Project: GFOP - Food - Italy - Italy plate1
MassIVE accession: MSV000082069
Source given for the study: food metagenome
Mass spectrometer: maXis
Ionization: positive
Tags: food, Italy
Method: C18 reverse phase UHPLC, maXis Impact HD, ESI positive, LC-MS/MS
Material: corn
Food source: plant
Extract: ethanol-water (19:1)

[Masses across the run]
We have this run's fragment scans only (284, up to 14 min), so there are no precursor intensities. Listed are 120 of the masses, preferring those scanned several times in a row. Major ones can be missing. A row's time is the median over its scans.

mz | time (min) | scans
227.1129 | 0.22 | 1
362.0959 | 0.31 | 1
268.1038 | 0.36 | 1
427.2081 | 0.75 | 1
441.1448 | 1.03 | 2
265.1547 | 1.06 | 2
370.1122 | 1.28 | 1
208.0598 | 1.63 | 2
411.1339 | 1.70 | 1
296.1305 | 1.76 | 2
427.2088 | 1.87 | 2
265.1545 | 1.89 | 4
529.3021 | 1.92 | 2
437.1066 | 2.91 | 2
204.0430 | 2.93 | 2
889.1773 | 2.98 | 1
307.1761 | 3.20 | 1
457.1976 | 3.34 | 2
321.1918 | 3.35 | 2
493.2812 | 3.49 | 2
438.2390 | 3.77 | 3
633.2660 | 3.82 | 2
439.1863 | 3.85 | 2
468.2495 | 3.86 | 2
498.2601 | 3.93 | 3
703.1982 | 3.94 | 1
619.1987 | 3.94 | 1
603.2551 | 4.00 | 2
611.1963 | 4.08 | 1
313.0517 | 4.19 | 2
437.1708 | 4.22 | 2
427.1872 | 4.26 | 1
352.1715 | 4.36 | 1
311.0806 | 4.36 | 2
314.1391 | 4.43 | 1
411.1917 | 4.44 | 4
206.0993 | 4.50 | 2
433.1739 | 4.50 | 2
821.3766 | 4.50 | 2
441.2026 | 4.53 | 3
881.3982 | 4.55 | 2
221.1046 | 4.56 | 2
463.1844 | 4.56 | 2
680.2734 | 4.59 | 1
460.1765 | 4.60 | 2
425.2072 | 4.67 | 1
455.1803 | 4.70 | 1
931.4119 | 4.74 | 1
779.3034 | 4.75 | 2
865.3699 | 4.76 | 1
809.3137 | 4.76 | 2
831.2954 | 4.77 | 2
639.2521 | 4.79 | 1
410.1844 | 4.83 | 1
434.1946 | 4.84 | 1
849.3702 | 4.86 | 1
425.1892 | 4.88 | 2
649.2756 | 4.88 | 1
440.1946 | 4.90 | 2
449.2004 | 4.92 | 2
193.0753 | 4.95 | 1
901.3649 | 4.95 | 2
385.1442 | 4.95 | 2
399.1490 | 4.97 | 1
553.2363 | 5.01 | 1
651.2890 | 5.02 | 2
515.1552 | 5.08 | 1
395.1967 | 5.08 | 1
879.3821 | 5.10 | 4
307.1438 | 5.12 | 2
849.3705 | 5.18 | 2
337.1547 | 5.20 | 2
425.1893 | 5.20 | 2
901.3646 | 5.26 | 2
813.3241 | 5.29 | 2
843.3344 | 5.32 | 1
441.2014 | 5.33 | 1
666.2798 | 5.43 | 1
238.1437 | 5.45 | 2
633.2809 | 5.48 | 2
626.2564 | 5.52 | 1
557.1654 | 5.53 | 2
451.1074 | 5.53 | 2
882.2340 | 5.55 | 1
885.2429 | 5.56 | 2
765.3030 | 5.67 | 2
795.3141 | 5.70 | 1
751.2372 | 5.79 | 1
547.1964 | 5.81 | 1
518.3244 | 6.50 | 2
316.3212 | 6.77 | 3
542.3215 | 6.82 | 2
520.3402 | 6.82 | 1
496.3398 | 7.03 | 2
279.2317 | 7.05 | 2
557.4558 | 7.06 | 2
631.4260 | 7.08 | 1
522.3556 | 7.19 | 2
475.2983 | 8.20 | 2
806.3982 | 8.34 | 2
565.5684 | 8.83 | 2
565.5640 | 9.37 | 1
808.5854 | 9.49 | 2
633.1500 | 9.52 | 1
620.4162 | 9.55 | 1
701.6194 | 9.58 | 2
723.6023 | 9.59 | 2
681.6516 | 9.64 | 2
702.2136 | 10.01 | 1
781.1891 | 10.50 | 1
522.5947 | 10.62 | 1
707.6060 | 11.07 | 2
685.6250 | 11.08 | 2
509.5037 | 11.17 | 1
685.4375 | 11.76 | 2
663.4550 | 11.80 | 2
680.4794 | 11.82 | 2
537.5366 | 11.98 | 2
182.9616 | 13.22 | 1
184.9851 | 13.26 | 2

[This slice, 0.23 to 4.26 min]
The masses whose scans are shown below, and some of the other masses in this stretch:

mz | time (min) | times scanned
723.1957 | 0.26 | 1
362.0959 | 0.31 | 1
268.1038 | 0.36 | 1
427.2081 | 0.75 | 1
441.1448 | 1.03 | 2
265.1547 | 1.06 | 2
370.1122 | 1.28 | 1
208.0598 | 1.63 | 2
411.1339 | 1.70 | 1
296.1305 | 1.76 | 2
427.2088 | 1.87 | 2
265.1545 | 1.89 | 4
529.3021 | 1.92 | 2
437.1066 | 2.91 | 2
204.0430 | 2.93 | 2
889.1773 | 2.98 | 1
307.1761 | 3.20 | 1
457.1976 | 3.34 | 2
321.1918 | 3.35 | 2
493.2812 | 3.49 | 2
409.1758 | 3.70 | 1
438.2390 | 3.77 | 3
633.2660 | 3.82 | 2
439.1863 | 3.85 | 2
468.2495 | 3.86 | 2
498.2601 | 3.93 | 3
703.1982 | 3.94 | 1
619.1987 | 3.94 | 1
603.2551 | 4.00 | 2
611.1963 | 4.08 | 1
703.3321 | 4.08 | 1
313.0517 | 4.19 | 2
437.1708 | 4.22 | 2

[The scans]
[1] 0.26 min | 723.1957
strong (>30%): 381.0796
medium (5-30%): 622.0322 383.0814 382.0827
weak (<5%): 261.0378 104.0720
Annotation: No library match. Tentative formulas, best first: C27H40NaO21+, score 0.27; C23H40N4O20P+, score 0.23.

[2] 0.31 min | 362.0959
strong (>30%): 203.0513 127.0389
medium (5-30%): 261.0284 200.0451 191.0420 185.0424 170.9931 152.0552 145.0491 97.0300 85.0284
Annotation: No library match. No confident formula. Small ions: 127.0389 C6H7O3+, 85.0284 C4H5O2+.

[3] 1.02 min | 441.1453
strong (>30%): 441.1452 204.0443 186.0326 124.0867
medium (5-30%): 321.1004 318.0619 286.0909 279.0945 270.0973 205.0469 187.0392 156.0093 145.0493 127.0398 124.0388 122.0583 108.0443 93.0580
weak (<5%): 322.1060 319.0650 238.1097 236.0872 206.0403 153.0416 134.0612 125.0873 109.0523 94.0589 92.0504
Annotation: [M+H]+ of C18H24N4O7S, probably Cc1cc(C)nc(NS(=O)(=O)c2ccc(NC3OC(CO)C(O)C(O)C3O)cc2)n1.
Candidates for C18H24N4O7S [M+H]+, with the chance of each: Cc1cc(C)nc(NS(=O)(=O)c2ccc(NC3OC(CO)C(O)C(O)C3O)cc2)n1: 75% | not listed: 25%
Peaks: 93.0580 C6H7N+• | 108.0443 C6H6NO+ | 122.0583 C5H6N4+• | 124.0388 C6H6NO2+ | 124.0867 C6H10N3+ from *Nc1nc(C)cc(C)n1 | 145.0493 C6H9O4+ | 187.0392 C11H7O3+ | 206.0403 C5H8N3O6+ | 236.0872 C7H14N3O6+ | 238.1097 C9H20NO4S+ | 270.0973 C12H16NO6+ | 279.0945 C17H15N2S+ | 286.0909 C12H16NO7+ | 318.0619 C10H14N4O6S+• | 441.1452 C18H25N4O7S+ precursor

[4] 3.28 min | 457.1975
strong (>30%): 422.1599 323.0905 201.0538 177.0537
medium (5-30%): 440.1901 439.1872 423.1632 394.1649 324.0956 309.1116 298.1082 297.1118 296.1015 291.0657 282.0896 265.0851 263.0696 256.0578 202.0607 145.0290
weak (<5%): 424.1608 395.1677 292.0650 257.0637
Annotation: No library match. No confident formula. Losses from the precursor: H2O to 439.1872, H2O + NH3 to 422.1599.

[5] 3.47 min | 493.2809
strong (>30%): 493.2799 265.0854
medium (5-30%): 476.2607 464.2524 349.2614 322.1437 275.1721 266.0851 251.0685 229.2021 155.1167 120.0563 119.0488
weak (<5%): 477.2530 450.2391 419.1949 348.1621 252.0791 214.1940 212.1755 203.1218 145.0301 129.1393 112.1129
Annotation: [M+H]+ of C28H36N4O4; a weak lead is O=C1C2c3cc(ccc3OC2c2ccc(O)cc2)C2CC(O)=NCCCN1CCCCNCCCN2 or something close to it.
Candidates for C28H36N4O4 [M+H]+, with the chance of each: O=C1C2c3cc(ccc3OC2c2ccc(O)cc2)C2CC(O)=NCCCN1CCCCNCCCN2: 35% | O=C1CC2NCCCNCCCCN(CCCN1)C(=O)C=Cc1ccc(O)c(c1)Oc1ccc2cc1: 12% | O=C1CC2NCCCNCCCCN(CCCN1)C(=O)C1c3c(cccc32)OC1c1ccc(O)cc1: 11% | O=C1CC2NCCCCNCCCN(CCCN1)C(=O)C1c3cc2ccc3OC1c1ccc(O)cc1: 6% | not listed: 36%
Peaks: 119.0488 C8H7O+ | 129.1393 C7H17N2+ | 155.1167 C8H15N2O+ | 212.1755 C11H22N3O+ | 229.2021 C11H25N4O+ | 251.0685 C14H9N3O2+• | 265.0854 C17H13O3+ | 322.1437 C20H20NO3+ | 419.1949 C25H27N2O4+ (loss of C3H10N2) | 450.2391 C26H32N3O4+ (loss of C2H5N) | 464.2524 C27H34N3O4+ (loss of CH3N) | 493.2799 C28H37N4O4+ precursor

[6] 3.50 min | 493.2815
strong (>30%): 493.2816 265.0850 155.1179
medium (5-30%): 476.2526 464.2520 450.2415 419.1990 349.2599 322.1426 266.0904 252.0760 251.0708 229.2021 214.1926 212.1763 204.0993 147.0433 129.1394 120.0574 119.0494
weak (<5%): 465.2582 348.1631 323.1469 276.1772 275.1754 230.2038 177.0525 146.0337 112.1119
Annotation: [M+H]+ of C28H36N4O4; a weak lead is O=C1C2c3cc(ccc3OC2c2ccc(O)cc2)C2CC(O)=NCCCN1CCCCNCCCN2 or something close to it.
Candidates for C28H36N4O4 [M+H]+, with the chance of each: O=C1C2c3cc(ccc3OC2c2ccc(O)cc2)C2CC(O)=NCCCN1CCCCNCCCN2: 35% | O=C1CC2NCCCNCCCCN(CCCN1)C(=O)C=Cc1ccc(O)c(c1)Oc1ccc2cc1: 12% | O=C1CC2NCCCNCCCCN(CCCN1)C(=O)C1c3c(cccc32)OC1c1ccc(O)cc1: 11% | O=C1CC2NCCCCNCCCN(CCCN1)C(=O)C1c3cc2ccc3OC1c1ccc(O)cc1: 6% | not listed: 36%
Peaks: 112.1119 C7H14N+ | 119.0494 C8H7O+ | 147.0433 C9H7O2+ | 155.1179 C8H15N2O+ | 229.2021 C11H25N4O+ | 251.0708 C16H11O3+ | 265.0850 C17H13O3+ | 275.1754 C16H23N2O2+ | 322.1426 C20H20NO3+ | 464.2520 C27H34N3O4+ (loss of CH3N) | 476.2526 C28H34N3O4+ (loss of NH3) | 493.2816 C28H37N4O4+ precursor

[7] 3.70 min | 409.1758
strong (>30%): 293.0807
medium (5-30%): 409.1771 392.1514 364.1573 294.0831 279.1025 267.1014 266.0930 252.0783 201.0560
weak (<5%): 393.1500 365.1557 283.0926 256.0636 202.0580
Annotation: Ion C23H25N2O5+, likely [M+H]+ of C23H24N2O5; structure open.
Peaks: 266.0930 C17H14O3+• | 267.1014 C17H15O3+ | 293.0807 C18H13O4+ | 409.1771 C23H25N2O5+ precursor

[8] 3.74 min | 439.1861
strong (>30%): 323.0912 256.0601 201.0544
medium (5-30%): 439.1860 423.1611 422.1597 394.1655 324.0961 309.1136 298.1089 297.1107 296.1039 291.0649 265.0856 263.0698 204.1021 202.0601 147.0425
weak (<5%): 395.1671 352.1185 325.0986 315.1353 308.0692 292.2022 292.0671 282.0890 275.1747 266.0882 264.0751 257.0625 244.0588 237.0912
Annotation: Ion C24H27N2O6+, likely [M+H]+ of C24H26N2O6; structure open.
Peaks: 201.0544 C12H9O3+ | 204.1021 C12H14NO2+ | 256.0601 C14H10NO4+ | 263.0698 C17H11O3+ | 265.0856 C17H13O3+ | 291.0649 C18H11O4+ | 297.1107 C18H17O4+ | 323.0912 C19H15O5+ | 394.1655 C23H24NO5+ (loss of CH3NO) | 422.1597 C24H24NO6+ (loss of NH3) | 439.1860 C24H27N2O6+ precursor

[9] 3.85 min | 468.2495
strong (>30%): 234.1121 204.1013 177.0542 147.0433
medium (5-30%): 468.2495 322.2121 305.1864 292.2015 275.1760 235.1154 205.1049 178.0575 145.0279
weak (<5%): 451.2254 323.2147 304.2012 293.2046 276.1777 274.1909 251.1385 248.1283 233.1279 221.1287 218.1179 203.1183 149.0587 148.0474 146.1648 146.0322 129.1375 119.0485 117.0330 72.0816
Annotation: [M+H]+ of C26H33N3O5; a weak lead is COc1cc(C=CC(=O)NCCCCN(CCCN)C(=O)C=Cc2ccc(O)cc2)ccc1O or something close to it.
Candidates for C26H33N3O5 [M+H]+, with the chance of each: COc1cc(C=CC(=O)NCCCCN(CCCN)C(=O)C=Cc2ccc(O)cc2)ccc1O: 12% | COc1cc(C=CC(=O)NCCCCNCCCNC(=O)C=Cc2ccc(O)cc2)ccc1O: 11% | COc1cc(C=CC(=O)N(CCCCN)CCCNC(=O)C=Cc2ccc(O)cc2)ccc1O: 10% | COc1cc(C=CC(=O)NCCCNCCCCNC(=O)C=Cc2ccc(O)cc2)ccc1O: 5% | not listed: 62%
Peaks: 145.0279 C9H5O2+ | 147.0433 C9H7O2+ | 204.1013 C12H14NO2+ | 234.1121 C13H16NO3+ | 275.1760 C16H23N2O2+ | 292.2015 C16H26N3O2+ | 305.1864 C17H25N2O3+ | 322.2121 C17H28N3O3+ | 468.2495 C26H34N3O5+ precursor

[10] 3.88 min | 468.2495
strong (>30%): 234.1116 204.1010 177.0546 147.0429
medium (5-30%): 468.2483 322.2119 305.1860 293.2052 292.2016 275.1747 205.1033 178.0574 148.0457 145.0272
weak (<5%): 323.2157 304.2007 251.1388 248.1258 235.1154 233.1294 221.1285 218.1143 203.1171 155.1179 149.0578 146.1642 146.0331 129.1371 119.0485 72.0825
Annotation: [M+H]+ of C26H33N3O5; a weak lead is COc1cc(C=CC(=O)NCCCCN(CCCN)C(=O)C=Cc2ccc(O)cc2)ccc1O or something close to it. Likely class: Cinnamic acids and derivatives.
Candidates for C26H33N3O5 [M+H]+, with the chance of each: COc1cc(C=CC(=O)NCCCCN(CCCN)C(=O)C=Cc2ccc(O)cc2)ccc1O: 12% | COc1cc(C=CC(=O)NCCCCNCCCNC(=O)C=Cc2ccc(O)cc2)ccc1O: 11% | COc1cc(C=CC(=O)N(CCCCN)CCCNC(=O)C=Cc2ccc(O)cc2)ccc1O: 10% | COc1cc(C=CC(=O)NCCCNCCCCNC(=O)C=Cc2ccc(O)cc2)ccc1O: 5% | not listed: 62%
Peaks: 119.0485 C8H7O+ | 145.0272 C9H5O2+ | 147.0429 C9H7O2+ | 204.1010 C12H14NO2+ | 234.1116 C13H16NO3+ | 275.1747 C16H23N2O2+ | 292.2016 C16H26N3O2+ | 305.1860 C17H25N2O3+ | 322.2119 C17H28N3O3+ | 468.2483 C26H34N3O5+ precursor

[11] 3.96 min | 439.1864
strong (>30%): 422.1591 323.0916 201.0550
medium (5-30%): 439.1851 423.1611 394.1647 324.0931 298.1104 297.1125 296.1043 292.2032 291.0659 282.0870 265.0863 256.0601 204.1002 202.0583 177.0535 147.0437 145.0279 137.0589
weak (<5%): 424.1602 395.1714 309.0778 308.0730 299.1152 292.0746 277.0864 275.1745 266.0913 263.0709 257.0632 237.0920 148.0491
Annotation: Ion C24H27N2O6+, likely [M+H]+ of C24H26N2O6; structure open.
Peaks: 137.0589 C8H9O2+ | 145.0279 C9H5O2+ | 147.0437 C9H7O2+ | 201.0550 C12H9O3+ | 256.0601 C14H10NO4+ | 263.0709 C17H11O3+ | 265.0863 C17H13O3+ | 296.1043 C18H16O4+• | 297.1125 C18H17O4+ | 323.0916 C19H15O5+ | 394.1647 C23H24NO5+ (loss of CH3NO) | 422.1591 C24H24NO6+ (loss of NH3) | 439.1851 C24H27N2O6+ precursor

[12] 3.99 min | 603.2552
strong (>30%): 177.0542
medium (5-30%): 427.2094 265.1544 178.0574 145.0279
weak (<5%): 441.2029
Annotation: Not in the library, but it fragments like Diferuloyl putrescine (COc1cc(C=CC(=O)NCCCCNC(=O)C=Cc2ccc(O)c(OC)c2)ccc1O) offset by +162.0528 = +C6H10O5. 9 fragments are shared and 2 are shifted. That gives C30H38N2O11 ([M+H]+). The formula is firmer than the structure.
Peaks: 145.0279 C9H5O2+ | 265.1544 C14H21N2O3+ | 427.2094 C25H31O6+ | 441.2029 C24H29N2O6+

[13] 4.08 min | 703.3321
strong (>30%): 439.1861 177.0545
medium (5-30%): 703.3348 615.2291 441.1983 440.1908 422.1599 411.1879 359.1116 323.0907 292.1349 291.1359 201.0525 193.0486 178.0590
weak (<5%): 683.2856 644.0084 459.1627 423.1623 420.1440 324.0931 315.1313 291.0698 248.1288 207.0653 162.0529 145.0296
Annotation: Ion C38H47N4O9+, likely [M+H]+ of C38H46N4O9; structure open.
Peaks: 193.0486 C10H9O4+ | 291.0698 C11H15O9+ | 291.1359 C18H17N3O+• | 422.1599 C24H24NO6+ | 439.1861 C24H27N2O6+ | 703.3348 C38H47N4O9+ precursor

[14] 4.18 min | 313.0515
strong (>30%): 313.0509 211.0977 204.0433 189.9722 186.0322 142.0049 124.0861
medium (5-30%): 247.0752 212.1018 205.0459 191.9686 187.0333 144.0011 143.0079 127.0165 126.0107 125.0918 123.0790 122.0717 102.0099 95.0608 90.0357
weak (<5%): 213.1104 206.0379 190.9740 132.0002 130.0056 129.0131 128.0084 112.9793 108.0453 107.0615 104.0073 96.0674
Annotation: [M+H]+ of C12H13ClN4O2S; best candidate, uncertain: Cc1cc(C)nc(NS(=O)(=O)c2ccc(N)c(Cl)c2)n1.
Candidates for C12H13ClN4O2S [M+H]+, with the chance of each: Cc1cc(C)nc(NS(=O)(=O)c2ccc(N)c(Cl)c2)n1: 65% | Cc1cc(C)nc(NS(=O)(=O)c2ccc(N)cc2Cl)n1: 5% | not listed: 30%
Peaks: 95.0608 C5H7N2+ | 102.0099 C4H5ClN+ | 122.0717 C6H8N3+ | 123.0790 C6H9N3+• | 124.0861 C6H10N3+ | 126.0107 C6H5ClN+ | 142.0049 C6H5ClNO+ | 189.9722 C6H5ClNO2S+ | 211.0977 C12H11N4+ | 313.0509 C12H14ClN4O2S+ precursor

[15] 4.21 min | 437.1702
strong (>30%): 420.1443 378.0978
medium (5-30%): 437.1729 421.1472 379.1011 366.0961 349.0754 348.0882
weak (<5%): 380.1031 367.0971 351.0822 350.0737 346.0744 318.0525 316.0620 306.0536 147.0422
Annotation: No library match. Tentative formulas, best first: C24H25N2O6+, score 0.83. If C24H25N2O6+: assigned product ions: 420.1443 C24H22NO6+, 378.0978 C21H16NO6+, 366.0961 C20H16NO6+. Losses from the precursor: NH3 to 420.1443.

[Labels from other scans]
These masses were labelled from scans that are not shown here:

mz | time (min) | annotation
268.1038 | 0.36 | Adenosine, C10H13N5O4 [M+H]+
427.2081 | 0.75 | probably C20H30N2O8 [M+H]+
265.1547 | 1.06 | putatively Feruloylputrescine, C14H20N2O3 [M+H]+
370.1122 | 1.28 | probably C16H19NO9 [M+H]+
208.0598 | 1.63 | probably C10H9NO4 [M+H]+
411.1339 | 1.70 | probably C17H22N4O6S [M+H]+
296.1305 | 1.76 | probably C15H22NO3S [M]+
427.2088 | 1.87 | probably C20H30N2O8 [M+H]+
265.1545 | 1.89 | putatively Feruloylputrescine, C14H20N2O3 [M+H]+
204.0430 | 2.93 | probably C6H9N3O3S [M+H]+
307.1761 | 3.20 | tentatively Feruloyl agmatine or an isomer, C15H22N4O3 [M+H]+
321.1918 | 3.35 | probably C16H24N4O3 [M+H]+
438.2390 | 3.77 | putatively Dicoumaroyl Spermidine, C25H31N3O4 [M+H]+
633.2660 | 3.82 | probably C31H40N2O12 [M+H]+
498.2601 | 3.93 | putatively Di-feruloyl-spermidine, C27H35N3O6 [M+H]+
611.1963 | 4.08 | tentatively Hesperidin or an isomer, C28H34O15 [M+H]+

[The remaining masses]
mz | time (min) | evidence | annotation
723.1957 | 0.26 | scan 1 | not assigned
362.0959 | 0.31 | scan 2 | not assigned
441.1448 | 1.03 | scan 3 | likely Cc1cc(C)nc(NS(=O)(=O)c2ccc(NC3OC(CO)C(O)C(O)C3O)cc2)n1, C18H24N4O7S [M+H]+
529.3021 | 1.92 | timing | probably [2M+H]+ of the molecule that gives 265.1545 (putatively Feruloylputrescine)
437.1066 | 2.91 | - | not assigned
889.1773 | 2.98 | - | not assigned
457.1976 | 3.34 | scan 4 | not assigned
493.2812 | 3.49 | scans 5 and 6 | tentatively O=C1C2c3cc(ccc3OC2c2ccc(O)cc2)C2CC(O)=NCCCN1CCCCNCCCN2 or an isomer, C28H36N4O4 [M+H]+
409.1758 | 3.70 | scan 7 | probably C23H24N2O5 [M+H]+
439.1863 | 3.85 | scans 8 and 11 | probably C24H26N2O6 [M+H]+
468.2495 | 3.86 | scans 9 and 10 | tentatively COc1cc(C=CC(=O)NCCCCN(CCCN)C(=O)C=Cc2ccc(O)cc2)ccc1O or an isomer, C26H33N3O5 [M+H]+
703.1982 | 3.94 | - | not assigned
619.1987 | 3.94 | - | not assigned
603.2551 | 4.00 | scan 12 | probably C30H38N2O11 [M+H]+
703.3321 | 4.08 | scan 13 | probably C38H46N4O9 [M+H]+
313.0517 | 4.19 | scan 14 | tentatively Cc1cc(C)nc(NS(=O)(=O)c2ccc(N)c(Cl)c2)n1, C12H13ClN4O2S [M+H]+, often an added standard
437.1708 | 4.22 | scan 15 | not assigned

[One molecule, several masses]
- At 1.89 min, 2 masses probably come from one molecule, putatively Feruloylputrescine (C14H20N2O3): 265.1545 [M+H]+ and 529.3021 [2M+H]+.